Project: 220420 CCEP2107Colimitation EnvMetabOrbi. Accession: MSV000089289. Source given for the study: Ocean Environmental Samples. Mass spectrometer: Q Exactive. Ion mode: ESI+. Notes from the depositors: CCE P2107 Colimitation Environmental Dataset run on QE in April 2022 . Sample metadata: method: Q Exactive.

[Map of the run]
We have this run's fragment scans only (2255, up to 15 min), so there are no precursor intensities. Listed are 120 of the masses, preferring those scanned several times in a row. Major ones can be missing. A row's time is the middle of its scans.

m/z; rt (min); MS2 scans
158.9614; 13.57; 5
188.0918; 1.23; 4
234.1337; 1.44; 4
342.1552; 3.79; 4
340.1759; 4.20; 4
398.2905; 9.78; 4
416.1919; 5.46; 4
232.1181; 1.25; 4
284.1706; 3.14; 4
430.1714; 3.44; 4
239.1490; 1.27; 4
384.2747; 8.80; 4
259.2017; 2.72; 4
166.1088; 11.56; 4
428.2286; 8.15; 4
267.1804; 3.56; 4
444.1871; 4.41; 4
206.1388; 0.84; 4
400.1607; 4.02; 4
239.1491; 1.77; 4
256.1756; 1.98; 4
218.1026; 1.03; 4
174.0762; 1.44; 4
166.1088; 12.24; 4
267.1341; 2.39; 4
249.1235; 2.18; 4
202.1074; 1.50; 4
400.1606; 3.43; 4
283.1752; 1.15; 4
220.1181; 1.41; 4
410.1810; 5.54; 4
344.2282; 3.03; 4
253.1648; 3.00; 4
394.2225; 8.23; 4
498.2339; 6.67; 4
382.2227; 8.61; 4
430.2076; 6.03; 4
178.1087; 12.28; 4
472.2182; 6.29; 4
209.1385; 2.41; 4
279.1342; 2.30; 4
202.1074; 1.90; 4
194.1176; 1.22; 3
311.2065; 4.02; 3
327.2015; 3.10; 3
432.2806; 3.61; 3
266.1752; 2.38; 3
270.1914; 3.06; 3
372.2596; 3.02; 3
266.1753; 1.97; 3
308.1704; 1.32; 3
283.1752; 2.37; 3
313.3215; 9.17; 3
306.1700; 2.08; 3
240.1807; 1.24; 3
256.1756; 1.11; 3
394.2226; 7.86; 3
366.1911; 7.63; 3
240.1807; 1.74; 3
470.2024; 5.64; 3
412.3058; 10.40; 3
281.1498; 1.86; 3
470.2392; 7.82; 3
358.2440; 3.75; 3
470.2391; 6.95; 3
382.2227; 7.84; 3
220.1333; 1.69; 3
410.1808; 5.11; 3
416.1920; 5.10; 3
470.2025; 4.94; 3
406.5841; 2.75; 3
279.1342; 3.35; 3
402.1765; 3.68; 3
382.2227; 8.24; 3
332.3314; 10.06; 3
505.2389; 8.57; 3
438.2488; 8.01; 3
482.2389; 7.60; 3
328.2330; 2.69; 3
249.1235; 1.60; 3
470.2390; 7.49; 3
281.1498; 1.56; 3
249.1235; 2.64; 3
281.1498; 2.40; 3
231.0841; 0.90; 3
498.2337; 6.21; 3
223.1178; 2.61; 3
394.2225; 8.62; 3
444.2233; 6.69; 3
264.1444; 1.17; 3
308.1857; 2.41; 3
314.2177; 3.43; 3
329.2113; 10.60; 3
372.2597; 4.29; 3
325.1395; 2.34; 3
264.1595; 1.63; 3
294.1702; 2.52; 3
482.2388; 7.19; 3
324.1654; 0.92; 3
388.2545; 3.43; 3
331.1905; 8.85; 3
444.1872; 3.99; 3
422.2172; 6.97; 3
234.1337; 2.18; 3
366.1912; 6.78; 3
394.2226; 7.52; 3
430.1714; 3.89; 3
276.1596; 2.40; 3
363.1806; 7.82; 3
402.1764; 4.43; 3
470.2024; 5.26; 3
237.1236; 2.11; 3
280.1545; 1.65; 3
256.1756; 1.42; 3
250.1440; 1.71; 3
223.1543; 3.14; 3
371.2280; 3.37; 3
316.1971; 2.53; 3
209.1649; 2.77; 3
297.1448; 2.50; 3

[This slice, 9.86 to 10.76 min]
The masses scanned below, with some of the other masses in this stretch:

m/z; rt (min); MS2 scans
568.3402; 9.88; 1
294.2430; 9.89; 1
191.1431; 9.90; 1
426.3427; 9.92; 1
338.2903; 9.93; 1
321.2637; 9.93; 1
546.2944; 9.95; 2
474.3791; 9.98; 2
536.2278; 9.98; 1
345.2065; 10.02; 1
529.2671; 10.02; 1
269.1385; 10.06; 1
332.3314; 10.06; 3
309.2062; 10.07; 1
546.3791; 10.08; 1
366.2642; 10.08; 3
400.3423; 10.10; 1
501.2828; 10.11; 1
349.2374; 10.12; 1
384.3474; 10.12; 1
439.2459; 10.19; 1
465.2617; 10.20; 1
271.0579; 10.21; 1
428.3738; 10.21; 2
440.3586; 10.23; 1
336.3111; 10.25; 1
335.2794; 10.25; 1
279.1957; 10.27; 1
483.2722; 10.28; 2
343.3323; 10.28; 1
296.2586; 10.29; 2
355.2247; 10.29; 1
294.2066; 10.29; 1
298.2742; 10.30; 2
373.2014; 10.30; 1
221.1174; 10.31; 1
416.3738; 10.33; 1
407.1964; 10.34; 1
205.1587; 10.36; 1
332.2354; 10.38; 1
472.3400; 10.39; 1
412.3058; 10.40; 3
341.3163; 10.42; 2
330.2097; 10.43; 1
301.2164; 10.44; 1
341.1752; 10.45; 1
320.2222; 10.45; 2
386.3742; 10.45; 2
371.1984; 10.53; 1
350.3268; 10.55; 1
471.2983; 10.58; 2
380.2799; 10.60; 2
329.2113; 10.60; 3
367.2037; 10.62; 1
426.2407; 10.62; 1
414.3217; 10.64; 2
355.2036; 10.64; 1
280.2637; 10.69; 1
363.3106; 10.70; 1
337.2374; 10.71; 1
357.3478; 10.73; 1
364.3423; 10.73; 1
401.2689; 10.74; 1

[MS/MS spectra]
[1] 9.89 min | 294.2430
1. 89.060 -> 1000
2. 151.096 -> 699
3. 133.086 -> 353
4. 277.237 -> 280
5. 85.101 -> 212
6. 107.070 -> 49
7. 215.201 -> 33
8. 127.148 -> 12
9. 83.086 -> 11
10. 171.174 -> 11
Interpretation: Fragments with one fitting formula: 89.060 C4H9O2+, 85.101 C6H13+. Often a marker: 89.060 (polyethylene glycol unit); isomers are possible. No formula scored well. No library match.

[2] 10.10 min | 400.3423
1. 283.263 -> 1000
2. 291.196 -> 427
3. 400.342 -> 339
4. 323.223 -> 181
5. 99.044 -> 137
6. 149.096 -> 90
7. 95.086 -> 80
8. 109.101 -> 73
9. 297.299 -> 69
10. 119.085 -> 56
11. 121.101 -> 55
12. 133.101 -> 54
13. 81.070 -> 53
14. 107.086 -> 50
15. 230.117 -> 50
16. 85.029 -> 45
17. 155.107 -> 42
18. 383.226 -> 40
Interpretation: Composition C23H46NO4+; not identified further. (p = 0.93).
Assigned peaks: m/z 400.342 C23H46NO4+ (precursor); m/z 283.263 C18H35O2+; m/z 155.107 C9H15O2+; m/z 149.096 C10H13O+; m/z 133.101 C10H13+; m/z 121.101 C9H13+; m/z 119.085 C9H11+; m/z 109.101 C8H13+; m/z 107.086 C8H11+; m/z 99.044 C5H7O2+; m/z 95.086 C7H11+; m/z 85.029 C4H5O2+; m/z 81.070 C6H9+

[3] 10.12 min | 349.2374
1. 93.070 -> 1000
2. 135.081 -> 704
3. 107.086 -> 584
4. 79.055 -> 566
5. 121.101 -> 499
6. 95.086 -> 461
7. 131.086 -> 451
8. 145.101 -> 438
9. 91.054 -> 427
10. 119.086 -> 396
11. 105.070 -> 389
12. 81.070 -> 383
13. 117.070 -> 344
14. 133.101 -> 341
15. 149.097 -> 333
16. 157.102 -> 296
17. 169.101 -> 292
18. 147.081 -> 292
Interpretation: Level 3: related to the [M+H]+ ion of 7-hydroxy-1,4a-dimethyl-9-oxo-7-propan-2-yl-2,3,4,4b,5,6,10,10a-octahydrophenanthrene-1-carboxylic acid, CC(C)C1(O)C=C2C(=O)CC3C(C)(C(=O)O)CCCC3(C)C2CC1, with +CH2 (+14.0157 Da). That gives C21H32O4 ([M+H]+). Most simply one more CH2 (methylated form or homolog), position undetermined. Treat the relationship as a lead only.
Assigned peaks: m/z 169.101 C13H13+; m/z 157.102 C12H13+; m/z 149.097 C10H13O+; m/z 147.081 C10H11O+; m/z 145.101 C11H13+; m/z 135.081 C9H11O+; m/z 133.101 C10H13+; m/z 131.086 C10H11+; m/z 121.101 C9H13+; m/z 119.086 C9H11+; m/z 117.070 C9H9+; m/z 107.086 C8H11+; m/z 105.070 C8H9+; m/z 95.086 C7H11+; m/z 93.070 C7H9+; m/z 91.054 C7H7+; m/z 81.070 C6H9+; m/z 79.055 C6H7+

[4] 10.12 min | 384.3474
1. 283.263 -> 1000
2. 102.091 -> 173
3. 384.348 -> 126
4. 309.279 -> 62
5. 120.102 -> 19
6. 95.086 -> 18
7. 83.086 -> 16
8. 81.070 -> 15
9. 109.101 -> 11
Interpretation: Ion formula probably C23H46NO3+. (p = 0.85).
Assigned peaks: m/z 384.348 C23H46NO3+ (precursor); m/z 309.279 C20H37O2+ loss of C3H9NO; m/z 283.263 C18H35O2+; m/z 102.091 C5H12NO+
Structure candidates for C23H45NO3 [M+H]+, most likely first: 2-[2-hydroxyethyl(methyl)amino]ethyl (Z)-octadec-9-enoate, CCCCCCCCC=CCCCCCCCC(=O)OCCN(C)CCO (0.10); Serinolamide A, CCCCCCCCCCCCCC=CCCC(=O)N(C)C(CO)COC (0.03); not listed (0.87)

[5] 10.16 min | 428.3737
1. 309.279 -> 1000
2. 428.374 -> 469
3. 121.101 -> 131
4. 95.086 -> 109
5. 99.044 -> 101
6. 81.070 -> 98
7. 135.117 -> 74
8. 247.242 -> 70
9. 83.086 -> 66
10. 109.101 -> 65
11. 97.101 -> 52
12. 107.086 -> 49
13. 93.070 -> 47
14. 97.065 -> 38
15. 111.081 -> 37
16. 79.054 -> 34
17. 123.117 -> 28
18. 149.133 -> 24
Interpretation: Composition C25H50NO4+; not identified further. (p = 0.91).
Assigned peaks: m/z 428.374 C25H50NO4+ (precursor); m/z 309.279 C20H37O2+; m/z 135.117 C10H15+; m/z 121.101 C9H13+; m/z 109.101 C8H13+; m/z 107.086 C8H11+; m/z 99.044 C5H7O2+; m/z 97.101 C7H13+; m/z 95.086 C7H11+; m/z 93.070 C7H9+; m/z 83.086 C6H11+; m/z 81.070 C6H9+

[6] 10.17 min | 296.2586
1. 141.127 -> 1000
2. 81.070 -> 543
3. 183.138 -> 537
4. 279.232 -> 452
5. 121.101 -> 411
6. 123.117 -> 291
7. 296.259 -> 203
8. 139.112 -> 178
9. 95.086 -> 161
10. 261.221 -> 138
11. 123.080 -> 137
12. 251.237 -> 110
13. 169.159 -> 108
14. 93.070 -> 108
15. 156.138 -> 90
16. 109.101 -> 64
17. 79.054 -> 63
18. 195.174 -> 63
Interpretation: Composition C18H34NO2+; not identified further. (p = 1.00).
Assigned peaks: m/z 296.259 C18H34NO2+ (precursor); m/z 279.232 C18H31O2+ loss of NH3; m/z 261.221 C18H29O+ loss of H2O + NH3; m/z 251.237 C17H31O+ loss of CH3NO; m/z 195.174 C13H23O+; m/z 183.138 C11H19O2+; m/z 169.159 C11H21O+; m/z 156.138 C9H18NO+; m/z 141.127 C9H17O+; m/z 139.112 C9H15O+; m/z 123.117 C9H15+; m/z 123.080 C8H11O+; m/z 121.101 C9H13+; m/z 109.101 C8H13+; m/z 95.086 C7H11+; m/z 93.070 C7H9+; m/z 81.070 C6H9+; m/z 79.054 C6H7+

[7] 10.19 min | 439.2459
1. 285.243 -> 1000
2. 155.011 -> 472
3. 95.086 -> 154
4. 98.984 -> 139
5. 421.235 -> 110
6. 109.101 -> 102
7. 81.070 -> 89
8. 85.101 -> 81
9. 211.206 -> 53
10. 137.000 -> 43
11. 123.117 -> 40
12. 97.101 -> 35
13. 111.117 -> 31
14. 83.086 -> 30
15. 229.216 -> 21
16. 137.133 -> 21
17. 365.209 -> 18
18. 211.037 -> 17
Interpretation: Composition C20H40O8P+; not identified further. (p = 0.97).
Assigned peaks: m/z 421.235 C20H38O7P+ loss of H2O; m/z 285.243 C17H33O3+; m/z 211.206 C14H27O+; m/z 155.011 C3H8O5P+; m/z 137.000 C3H6O4P+; m/z 123.117 C9H15+; m/z 109.101 C8H13+; m/z 98.984 H4O4P+; m/z 95.086 C7H11+; m/z 85.101 C6H13+; m/z 81.070 C6H9+

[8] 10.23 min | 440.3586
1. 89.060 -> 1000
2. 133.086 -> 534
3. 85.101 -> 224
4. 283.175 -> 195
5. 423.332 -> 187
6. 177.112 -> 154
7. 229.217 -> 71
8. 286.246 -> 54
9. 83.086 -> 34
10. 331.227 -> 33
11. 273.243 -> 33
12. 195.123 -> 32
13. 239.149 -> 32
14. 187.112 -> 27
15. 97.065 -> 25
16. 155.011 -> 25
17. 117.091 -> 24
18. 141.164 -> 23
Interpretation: Likely formula C22H46O7 ([M+NH4]+, ion C22H50NO7+). (p = 0.98).
Assigned peaks: m/z 423.332 C22H47O7+ loss of NH3; m/z 283.175 C12H27O7+; m/z 229.217 C14H29O2+; m/z 177.112 C8H17O4+; m/z 133.086 C6H13O3+; m/z 89.060 C4H9O2+; m/z 85.101 C6H13+
Structure candidates for C22H46O7 [M+NH4]+, most likely first: CCCCCCCCCCOCCOCCOCCOCCOCCOCCO (0.45); CC(C)CCCCCCCOCCOCCOCCOCCOCCOCCO (0.06); not listed (0.49)

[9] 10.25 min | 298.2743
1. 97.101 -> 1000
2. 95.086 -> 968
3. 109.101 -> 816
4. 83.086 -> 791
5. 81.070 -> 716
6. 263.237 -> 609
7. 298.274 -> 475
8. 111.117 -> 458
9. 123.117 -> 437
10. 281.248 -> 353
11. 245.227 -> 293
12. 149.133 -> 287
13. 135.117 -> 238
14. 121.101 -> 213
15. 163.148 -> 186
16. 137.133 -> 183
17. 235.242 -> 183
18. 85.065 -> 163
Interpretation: Composition C18H36NO2+; not identified further. (p = 1.00).
Assigned peaks: m/z 298.274 C18H36NO2+ (precursor); m/z 281.248 C18H33O2+ loss of NH3; m/z 263.237 C18H31O+ loss of H2O + NH3; m/z 245.227 C18H29+ loss of 2 H2O + NH3; m/z 235.242 C17H31+ loss of CH5NO2; m/z 163.148 C12H19+; m/z 149.133 C11H17+; m/z 137.133 C10H17+; m/z 135.117 C10H15+; m/z 123.117 C9H15+; m/z 121.101 C9H13+; m/z 111.117 C8H15+; m/z 109.101 C8H13+; m/z 97.101 C7H13+; m/z 95.086 C7H11+; m/z 85.065 C5H9O+; m/z 83.086 C6H11+; m/z 81.070 C6H9+

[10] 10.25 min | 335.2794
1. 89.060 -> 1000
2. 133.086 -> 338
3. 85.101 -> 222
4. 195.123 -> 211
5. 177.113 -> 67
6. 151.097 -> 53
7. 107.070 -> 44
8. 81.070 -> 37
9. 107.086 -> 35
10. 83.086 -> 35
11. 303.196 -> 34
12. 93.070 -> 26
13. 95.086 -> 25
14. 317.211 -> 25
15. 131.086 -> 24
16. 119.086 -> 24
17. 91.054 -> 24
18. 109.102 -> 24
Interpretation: Likely formula C18H38O5 ([M+H]+, ion C18H39O5+). (p = 0.97). Class: Organooxygen compounds.
Assigned peaks: m/z 195.123 C8H19O5+; m/z 151.097 C6H15O4+; m/z 107.070 C4H11O3+; m/z 85.101 C6H13+

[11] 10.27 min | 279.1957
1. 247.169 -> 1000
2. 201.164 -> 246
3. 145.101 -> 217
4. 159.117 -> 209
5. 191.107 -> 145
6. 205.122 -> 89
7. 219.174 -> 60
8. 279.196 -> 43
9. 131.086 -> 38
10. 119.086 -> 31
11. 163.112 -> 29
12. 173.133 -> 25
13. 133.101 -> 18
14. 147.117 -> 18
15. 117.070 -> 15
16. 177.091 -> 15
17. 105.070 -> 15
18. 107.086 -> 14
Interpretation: Composition C17H27O3+; not identified further. (p = 1.00).
Assigned peaks: m/z 279.196 C17H27O3+ (precursor); m/z 247.169 C16H23O2+ loss of CH4O; m/z 219.174 C15H23O+ loss of C2H4O2; m/z 205.122 C13H17O2+ loss of C4H10O; m/z 201.164 C15H21+ loss of C2H6O3; m/z 191.107 C12H15O2+ loss of C5H12O; m/z 159.117 C12H15+; m/z 145.101 C11H13+

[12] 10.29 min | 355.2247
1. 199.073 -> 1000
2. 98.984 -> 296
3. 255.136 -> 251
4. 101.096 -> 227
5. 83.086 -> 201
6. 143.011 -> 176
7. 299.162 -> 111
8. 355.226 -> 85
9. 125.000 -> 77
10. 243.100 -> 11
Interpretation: Likely formula C16H35O6P ([M+H]+, ion C16H36O6P+). (p = 0.99).
Assigned peaks: m/z 355.226 C16H36O6P+ (precursor); m/z 299.162 C12H28O6P+ loss of C4H8; m/z 255.136 C10H24O5P+; m/z 199.073 C6H16O5P+; m/z 143.011 C2H8O5P+; m/z 125.000 C2H6O4P+; m/z 101.096 C6H13O+; m/z 98.984 H4O4P+; m/z 83.086 C6H11+
Structure candidates for C16H35O6P [M+H]+, most likely first: CCCCOCCOP(=O)(OCCCC)OCCOCCCC (in silico) (0.22); not listed (0.78)

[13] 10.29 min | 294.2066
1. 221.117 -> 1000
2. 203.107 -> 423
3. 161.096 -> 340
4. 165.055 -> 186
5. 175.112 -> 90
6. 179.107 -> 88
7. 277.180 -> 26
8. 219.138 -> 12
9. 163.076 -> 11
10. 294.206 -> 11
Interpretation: Composition C17H28NO3+; not identified further. (p = 1.00).
Assigned peaks: m/z 294.206 C17H28NO3+ (precursor); m/z 221.117 C13H17O3+ loss of C4H11N; m/z 179.107 C11H15O2+; m/z 175.112 C12H15O+; m/z 165.055 C9H9O3+; m/z 161.096 C11H13O+

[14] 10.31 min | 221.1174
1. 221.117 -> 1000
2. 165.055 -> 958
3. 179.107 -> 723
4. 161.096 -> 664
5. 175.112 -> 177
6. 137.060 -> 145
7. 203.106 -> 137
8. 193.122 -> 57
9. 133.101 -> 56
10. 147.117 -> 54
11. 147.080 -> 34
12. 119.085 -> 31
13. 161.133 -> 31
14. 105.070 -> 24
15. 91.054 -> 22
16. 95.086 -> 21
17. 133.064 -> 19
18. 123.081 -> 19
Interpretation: Composition C13H17O3+; not identified further. (p = 1.00).
Assigned peaks: m/z 221.117 C13H17O3+ (precursor); m/z 203.106 C13H15O2+ loss of H2O; m/z 193.122 C12H17O2+ loss of CO; m/z 179.107 C11H15O2+ loss of C2H2O; m/z 175.112 C12H15O+ loss of CH2O2; m/z 165.055 C9H9O3+ loss of C4H8; m/z 161.096 C11H13O+ loss of C2H4O2; m/z 147.117 C11H15+ loss of C2H2O3; m/z 137.060 C8H9O2+ loss of C5H8O; m/z 133.101 C10H13+ loss of C3H4O3

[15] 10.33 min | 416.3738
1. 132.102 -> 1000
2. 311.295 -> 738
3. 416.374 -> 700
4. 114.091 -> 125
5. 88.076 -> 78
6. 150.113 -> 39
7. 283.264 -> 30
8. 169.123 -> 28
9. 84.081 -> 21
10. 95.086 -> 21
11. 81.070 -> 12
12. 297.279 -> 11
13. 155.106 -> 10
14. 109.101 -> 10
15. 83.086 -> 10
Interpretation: Composition C24H50NO4+; not identified further. (p = 1.00).
Assigned peaks: m/z 416.374 C24H50NO4+ (precursor); m/z 311.295 C20H39O2+; m/z 132.102 C6H14NO2+; m/z 114.091 C6H12NO+; m/z 88.076 C4H10NO+

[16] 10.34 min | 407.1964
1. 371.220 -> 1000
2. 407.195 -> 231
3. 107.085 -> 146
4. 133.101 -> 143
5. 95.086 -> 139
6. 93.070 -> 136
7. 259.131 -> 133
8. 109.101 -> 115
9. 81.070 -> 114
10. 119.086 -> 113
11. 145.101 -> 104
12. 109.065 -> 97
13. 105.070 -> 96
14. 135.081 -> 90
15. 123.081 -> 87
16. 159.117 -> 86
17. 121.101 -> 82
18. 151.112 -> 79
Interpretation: Likely formula C21H33ClO4 ([M+Na]+, ion C21H33ClNaO4+). (p = 0.93).
Assigned peaks: m/z 407.195 C21H33ClNaO4+ (precursor); m/z 371.220 C21H32NaO4+ loss of HCl; m/z 259.131 C14H20NaO3+; m/z 159.117 C12H15+; m/z 151.112 C10H15O+; m/z 145.101 C11H13+; m/z 135.081 C9H11O+; m/z 133.101 C10H13+; m/z 123.081 C8H11O+; m/z 121.101 C9H13+; m/z 119.086 C9H11+; m/z 109.101 C8H13+; m/z 109.065 C7H9O+; m/z 107.085 C8H11+; m/z 105.070 C8H9+; m/z 95.086 C7H11+; m/z 93.070 C7H9+; m/z 81.070 C6H9+

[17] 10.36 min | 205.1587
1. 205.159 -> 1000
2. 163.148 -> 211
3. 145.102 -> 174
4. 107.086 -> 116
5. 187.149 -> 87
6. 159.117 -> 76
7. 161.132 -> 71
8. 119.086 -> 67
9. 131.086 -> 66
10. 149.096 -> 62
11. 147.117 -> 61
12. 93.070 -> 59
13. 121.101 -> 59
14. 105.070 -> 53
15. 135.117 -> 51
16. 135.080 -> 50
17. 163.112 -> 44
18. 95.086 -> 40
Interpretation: Composition C14H21O+; not identified further. (p = 1.00).
Assigned peaks: m/z 205.159 C14H21O+ (precursor); m/z 187.149 C14H19+ loss of H2O; m/z 163.148 C12H19+ loss of C2H2O; m/z 163.112 C11H15O+ loss of C3H6; m/z 161.132 C12H17+ loss of C2H4O; m/z 159.117 C12H15+ loss of C2H6O; m/z 149.096 C10H13O+ loss of C4H8; m/z 147.117 C11H15+ loss of C3H6O; m/z 145.102 C11H13+ loss of C3H8O; m/z 135.117 C10H15+ loss of C4H6O; m/z 135.080 C9H11O+ loss of C5H10; m/z 131.086 C10H11+ loss of C4H10O; m/z 121.101 C9H13+ loss of C5H8O; m/z 119.086 C9H11+ loss of C5H10O; m/z 107.086 C8H11+ loss of C6H10O; m/z 105.070 C8H9+; m/z 95.086 C7H11+; m/z 93.070 C7H9+

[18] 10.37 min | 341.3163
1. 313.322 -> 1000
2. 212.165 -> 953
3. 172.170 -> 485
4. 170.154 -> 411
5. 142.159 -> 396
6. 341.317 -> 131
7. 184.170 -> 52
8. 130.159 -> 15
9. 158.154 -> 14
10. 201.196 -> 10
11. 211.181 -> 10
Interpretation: Likely formula C20H40N2O2 ([M+H]+, ion C20H41N2O2+). (p = 0.99).
Assigned peaks: m/z 341.317 C20H41N2O2+ (precursor); m/z 313.322 C19H41N2O+ loss of CO; m/z 212.165 C12H22NO2+; m/z 184.170 C11H22NO+; m/z 172.170 C10H22NO+; m/z 170.154 C10H20NO+; m/z 142.159 C9H20N+

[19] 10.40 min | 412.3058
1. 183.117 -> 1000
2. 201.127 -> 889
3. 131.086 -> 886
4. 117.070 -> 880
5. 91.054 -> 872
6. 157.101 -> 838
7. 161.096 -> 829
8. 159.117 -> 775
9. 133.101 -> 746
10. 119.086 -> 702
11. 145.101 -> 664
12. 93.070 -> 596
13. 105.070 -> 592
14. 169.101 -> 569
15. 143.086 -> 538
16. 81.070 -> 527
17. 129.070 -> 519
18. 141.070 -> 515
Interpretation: Composition C23H42NO5+; not identified further. (p = 0.91).
Assigned peaks: m/z 201.127 C14H17O+; m/z 183.117 C14H15+; m/z 169.101 C13H13+; m/z 161.096 C11H13O+; m/z 159.117 C12H15+; m/z 157.101 C12H13+; m/z 145.101 C11H13+; m/z 143.086 C11H11+; m/z 141.070 C11H9+; m/z 133.101 C10H13+; m/z 131.086 C10H11+; m/z 129.070 C10H9+; m/z 119.086 C9H11+; m/z 117.070 C9H9+; m/z 105.070 C8H9+; m/z 93.070 C7H9+; m/z 91.054 C7H7+; m/z 81.070 C6H9+

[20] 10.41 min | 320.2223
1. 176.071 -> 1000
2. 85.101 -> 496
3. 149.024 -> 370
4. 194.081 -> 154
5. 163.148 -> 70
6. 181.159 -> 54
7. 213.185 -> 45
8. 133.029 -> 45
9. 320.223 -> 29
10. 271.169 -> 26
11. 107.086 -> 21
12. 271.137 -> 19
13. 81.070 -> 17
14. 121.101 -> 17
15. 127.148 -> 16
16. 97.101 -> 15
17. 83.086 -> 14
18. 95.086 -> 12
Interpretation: Composition C19H30NO3+; not identified further. (p = 1.00).
Assigned peaks: m/z 320.223 C19H30NO3+ (precursor); m/z 213.185 C13H25O2+; m/z 194.081 C10H12NO3+; m/z 181.159 C12H21O+; m/z 176.071 C10H10NO2+; m/z 163.148 C12H19+; m/z 149.024 C8H5O3+; m/z 133.029 C8H5O2+; m/z 85.101 C6H13+

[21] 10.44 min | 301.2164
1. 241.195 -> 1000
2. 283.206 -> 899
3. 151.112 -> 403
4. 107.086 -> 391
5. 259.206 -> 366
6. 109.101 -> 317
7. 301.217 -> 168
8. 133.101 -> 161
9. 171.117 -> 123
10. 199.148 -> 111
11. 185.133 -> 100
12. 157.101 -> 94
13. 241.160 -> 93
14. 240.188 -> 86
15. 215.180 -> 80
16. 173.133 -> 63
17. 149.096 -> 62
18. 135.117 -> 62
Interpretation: Composition C20H29O2+; not identified further. (p = 1.00).
Assigned peaks: m/z 301.217 C20H29O2+ (precursor); m/z 283.206 C20H27O+ loss of H2O; m/z 259.206 C18H27O+ loss of C2H2O; m/z 241.195 C18H25+ loss of C2H4O2; m/z 215.180 C16H23+ loss of C4H6O2; m/z 199.148 C15H19+; m/z 185.133 C14H17+; m/z 173.133 C13H17+; m/z 171.117 C13H15+; m/z 157.101 C12H13+; m/z 151.112 C10H15O+; m/z 149.096 C10H13O+; m/z 135.117 C10H15+; m/z 133.101 C10H13+; m/z 109.101 C8H13+; m/z 107.086 C8H11+

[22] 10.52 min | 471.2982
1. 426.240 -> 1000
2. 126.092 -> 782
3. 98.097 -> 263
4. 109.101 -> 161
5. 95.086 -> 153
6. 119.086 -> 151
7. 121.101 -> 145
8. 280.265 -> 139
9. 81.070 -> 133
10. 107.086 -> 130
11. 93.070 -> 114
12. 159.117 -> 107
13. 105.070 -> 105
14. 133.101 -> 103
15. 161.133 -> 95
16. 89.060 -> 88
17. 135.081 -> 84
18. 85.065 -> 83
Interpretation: Formula only (level 4): C23H39FN4O5, [M+H]+.
Assigned peaks: m/z 426.240 C21H33FN3O5+ loss of C2H7N; m/z 280.265 C18H34NO+; m/z 159.117 C12H15+; m/z 133.101 C10H13+; m/z 126.092 C7H12NO+; m/z 121.101 C9H13+; m/z 109.101 C8H13+; m/z 107.086 C8H11+; m/z 105.070 C8H9+; m/z 98.097 C6H12N+; m/z 95.086 C7H11+; m/z 93.070 C7H9+; m/z 85.065 C5H9O+; m/z 81.070 C6H9+

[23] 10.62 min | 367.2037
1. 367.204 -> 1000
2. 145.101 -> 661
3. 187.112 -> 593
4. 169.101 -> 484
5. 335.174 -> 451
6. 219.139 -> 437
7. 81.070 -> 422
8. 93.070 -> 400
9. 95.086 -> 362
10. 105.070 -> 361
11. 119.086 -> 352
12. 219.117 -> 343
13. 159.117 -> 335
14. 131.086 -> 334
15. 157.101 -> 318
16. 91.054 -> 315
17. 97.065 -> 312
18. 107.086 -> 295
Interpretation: Ion C20H32O4P+; neutral C20H31O4P, RDBE 6; structure open.
Assigned peaks: m/z 367.204 C20H32O4P+ (precursor); m/z 219.117 C17H15+; m/z 187.112 C13H15O+; m/z 169.101 C13H13+; m/z 159.117 C12H15+; m/z 157.101 C12H13+; m/z 145.101 C11H13+; m/z 131.086 C10H11+; m/z 119.086 C9H11+; m/z 107.086 C8H11+; m/z 105.070 C8H9+; m/z 97.065 C6H9O+; m/z 95.086 C7H11+; m/z 93.070 C7H9+; m/z 91.054 C7H7+; m/z 81.070 C6H9+

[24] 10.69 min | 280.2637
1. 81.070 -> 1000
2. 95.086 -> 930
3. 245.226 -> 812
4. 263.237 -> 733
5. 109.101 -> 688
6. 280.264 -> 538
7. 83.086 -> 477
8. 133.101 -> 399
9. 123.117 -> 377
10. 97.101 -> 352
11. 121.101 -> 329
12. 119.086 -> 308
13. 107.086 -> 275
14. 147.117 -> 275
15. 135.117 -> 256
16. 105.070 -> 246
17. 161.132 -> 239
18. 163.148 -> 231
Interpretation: Composition C18H34NO+; not identified further. (p = 0.99).
Assigned peaks: m/z 280.264 C18H34NO+ (precursor); m/z 263.237 C18H31O+ loss of NH3; m/z 245.226 C18H29+ loss of H2O + NH3; m/z 163.148 C12H19+; m/z 147.117 C11H15+; m/z 135.117 C10H15+; m/z 133.101 C10H13+; m/z 123.117 C9H15+; m/z 121.101 C9H13+; m/z 119.086 C9H11+; m/z 109.101 C8H13+; m/z 107.086 C8H11+; m/z 105.070 C8H9+; m/z 97.101 C7H13+; m/z 95.086 C7H11+; m/z 83.086 C6H11+; m/z 81.070 C6H9+

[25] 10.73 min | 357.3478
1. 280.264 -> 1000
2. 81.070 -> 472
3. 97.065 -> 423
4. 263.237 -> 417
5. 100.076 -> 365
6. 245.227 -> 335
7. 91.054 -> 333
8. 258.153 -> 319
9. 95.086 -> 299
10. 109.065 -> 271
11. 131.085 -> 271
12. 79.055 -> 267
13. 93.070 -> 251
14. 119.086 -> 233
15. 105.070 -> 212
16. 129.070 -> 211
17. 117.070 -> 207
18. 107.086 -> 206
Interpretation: Ranked ion formulas (unconfirmed): C21H45N2O2+ 0.54. Top candidate: [M+H]+ of C21H44N2O2. If C21H45N2O2+: assigned ions: 280.264 C18H34NO+, 131.085 C10H11+, 119.086 C9H11+, 117.070 C9H9+, 109.065 C7H9O+, 107.086 C8H11+, 105.070 C8H9+, 100.076 C5H10NO+, 97.065 C6H9O+, 95.086 C7H11+, 93.070 C7H9+, 91.054 C7H7+, 81.070 C6H9+, 79.055 C6H7+. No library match.

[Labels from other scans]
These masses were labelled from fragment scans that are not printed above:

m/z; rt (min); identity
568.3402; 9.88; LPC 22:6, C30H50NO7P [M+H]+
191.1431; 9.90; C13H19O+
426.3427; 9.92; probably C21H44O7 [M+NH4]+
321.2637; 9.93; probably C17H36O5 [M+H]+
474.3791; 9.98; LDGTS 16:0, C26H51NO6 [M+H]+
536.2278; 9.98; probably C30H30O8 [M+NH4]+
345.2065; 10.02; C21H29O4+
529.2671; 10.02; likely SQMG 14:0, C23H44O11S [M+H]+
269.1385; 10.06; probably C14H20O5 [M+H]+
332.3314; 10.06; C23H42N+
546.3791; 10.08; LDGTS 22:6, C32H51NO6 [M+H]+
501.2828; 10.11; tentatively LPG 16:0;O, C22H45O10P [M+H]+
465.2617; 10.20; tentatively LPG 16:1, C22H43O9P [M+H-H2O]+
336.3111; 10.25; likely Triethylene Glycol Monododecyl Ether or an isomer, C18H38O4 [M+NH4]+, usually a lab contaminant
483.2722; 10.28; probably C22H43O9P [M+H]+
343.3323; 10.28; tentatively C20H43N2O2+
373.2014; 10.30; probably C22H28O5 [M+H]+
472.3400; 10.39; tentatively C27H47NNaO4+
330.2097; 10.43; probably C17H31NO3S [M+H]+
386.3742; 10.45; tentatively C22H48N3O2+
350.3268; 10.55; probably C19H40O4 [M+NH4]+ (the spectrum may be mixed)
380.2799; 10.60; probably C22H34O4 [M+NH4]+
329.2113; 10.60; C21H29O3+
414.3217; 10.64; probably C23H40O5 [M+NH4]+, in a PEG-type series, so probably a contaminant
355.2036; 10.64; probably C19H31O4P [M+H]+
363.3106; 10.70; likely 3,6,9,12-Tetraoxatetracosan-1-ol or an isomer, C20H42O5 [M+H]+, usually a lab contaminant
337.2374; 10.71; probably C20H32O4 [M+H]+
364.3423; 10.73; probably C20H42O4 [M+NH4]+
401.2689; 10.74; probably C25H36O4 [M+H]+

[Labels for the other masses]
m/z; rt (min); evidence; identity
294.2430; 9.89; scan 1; unassigned
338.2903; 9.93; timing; probably [M+NH4]+ of the molecule that gives 321.2637 (C17H36O5)
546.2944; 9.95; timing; probably [M+NH4]+ of the molecule that gives 529.2671 (likely SQMG 14:0)
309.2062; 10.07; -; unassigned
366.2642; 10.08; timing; probably [M+NH4]+ of the molecule that gives 349.2374 (C21H32O4)
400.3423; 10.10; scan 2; C23H46NO4+
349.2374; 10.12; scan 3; probably C21H32O4 [M+H]+
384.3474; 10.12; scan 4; tentatively C23H46NO3+
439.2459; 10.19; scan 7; C20H40O8P+
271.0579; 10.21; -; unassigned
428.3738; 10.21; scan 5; C25H50NO4+
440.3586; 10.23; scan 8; probably C22H46O7 [M+NH4]+
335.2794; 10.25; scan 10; probably C18H38O5 [M+H]+
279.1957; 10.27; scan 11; C17H27O3+
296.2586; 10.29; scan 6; C18H34NO2+
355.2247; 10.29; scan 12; probably C16H35O6P [M+H]+
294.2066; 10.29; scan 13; C17H28NO3+
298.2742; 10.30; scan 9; C18H36NO2+
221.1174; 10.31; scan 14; C13H17O3+
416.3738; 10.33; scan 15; C24H50NO4+
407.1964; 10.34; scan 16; probably C21H33ClO4 [M+Na]+
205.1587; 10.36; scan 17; C14H21O+
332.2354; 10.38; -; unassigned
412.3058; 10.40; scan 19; C23H42NO5+
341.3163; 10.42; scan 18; probably C20H40N2O2 [M+H]+
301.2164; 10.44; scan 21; C20H29O2+
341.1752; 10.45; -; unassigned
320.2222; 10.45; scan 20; C19H30NO3+
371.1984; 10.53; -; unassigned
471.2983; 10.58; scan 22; probably C23H39FN4O5 [M+H]+
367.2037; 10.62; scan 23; C20H32O4P+
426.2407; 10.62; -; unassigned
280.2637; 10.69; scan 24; C18H34NO+
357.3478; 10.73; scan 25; unassigned

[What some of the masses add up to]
- At 9.93 min, 2 masses probably come from one molecule, C17H36O5: 321.2637 [M+H]+ and 338.2903 [M+NH4]+.
- At 10.02 min, 2 masses probably come from one molecule, likely SQMG 14:0 (C23H44O11S): 529.2671 [M+H]+ and 546.2944 [M+NH4]+.
- At 10.12 min, 2 masses probably come from one molecule, C21H32O4: 349.2374 [M+H]+ and 366.2642 [M+NH4]+.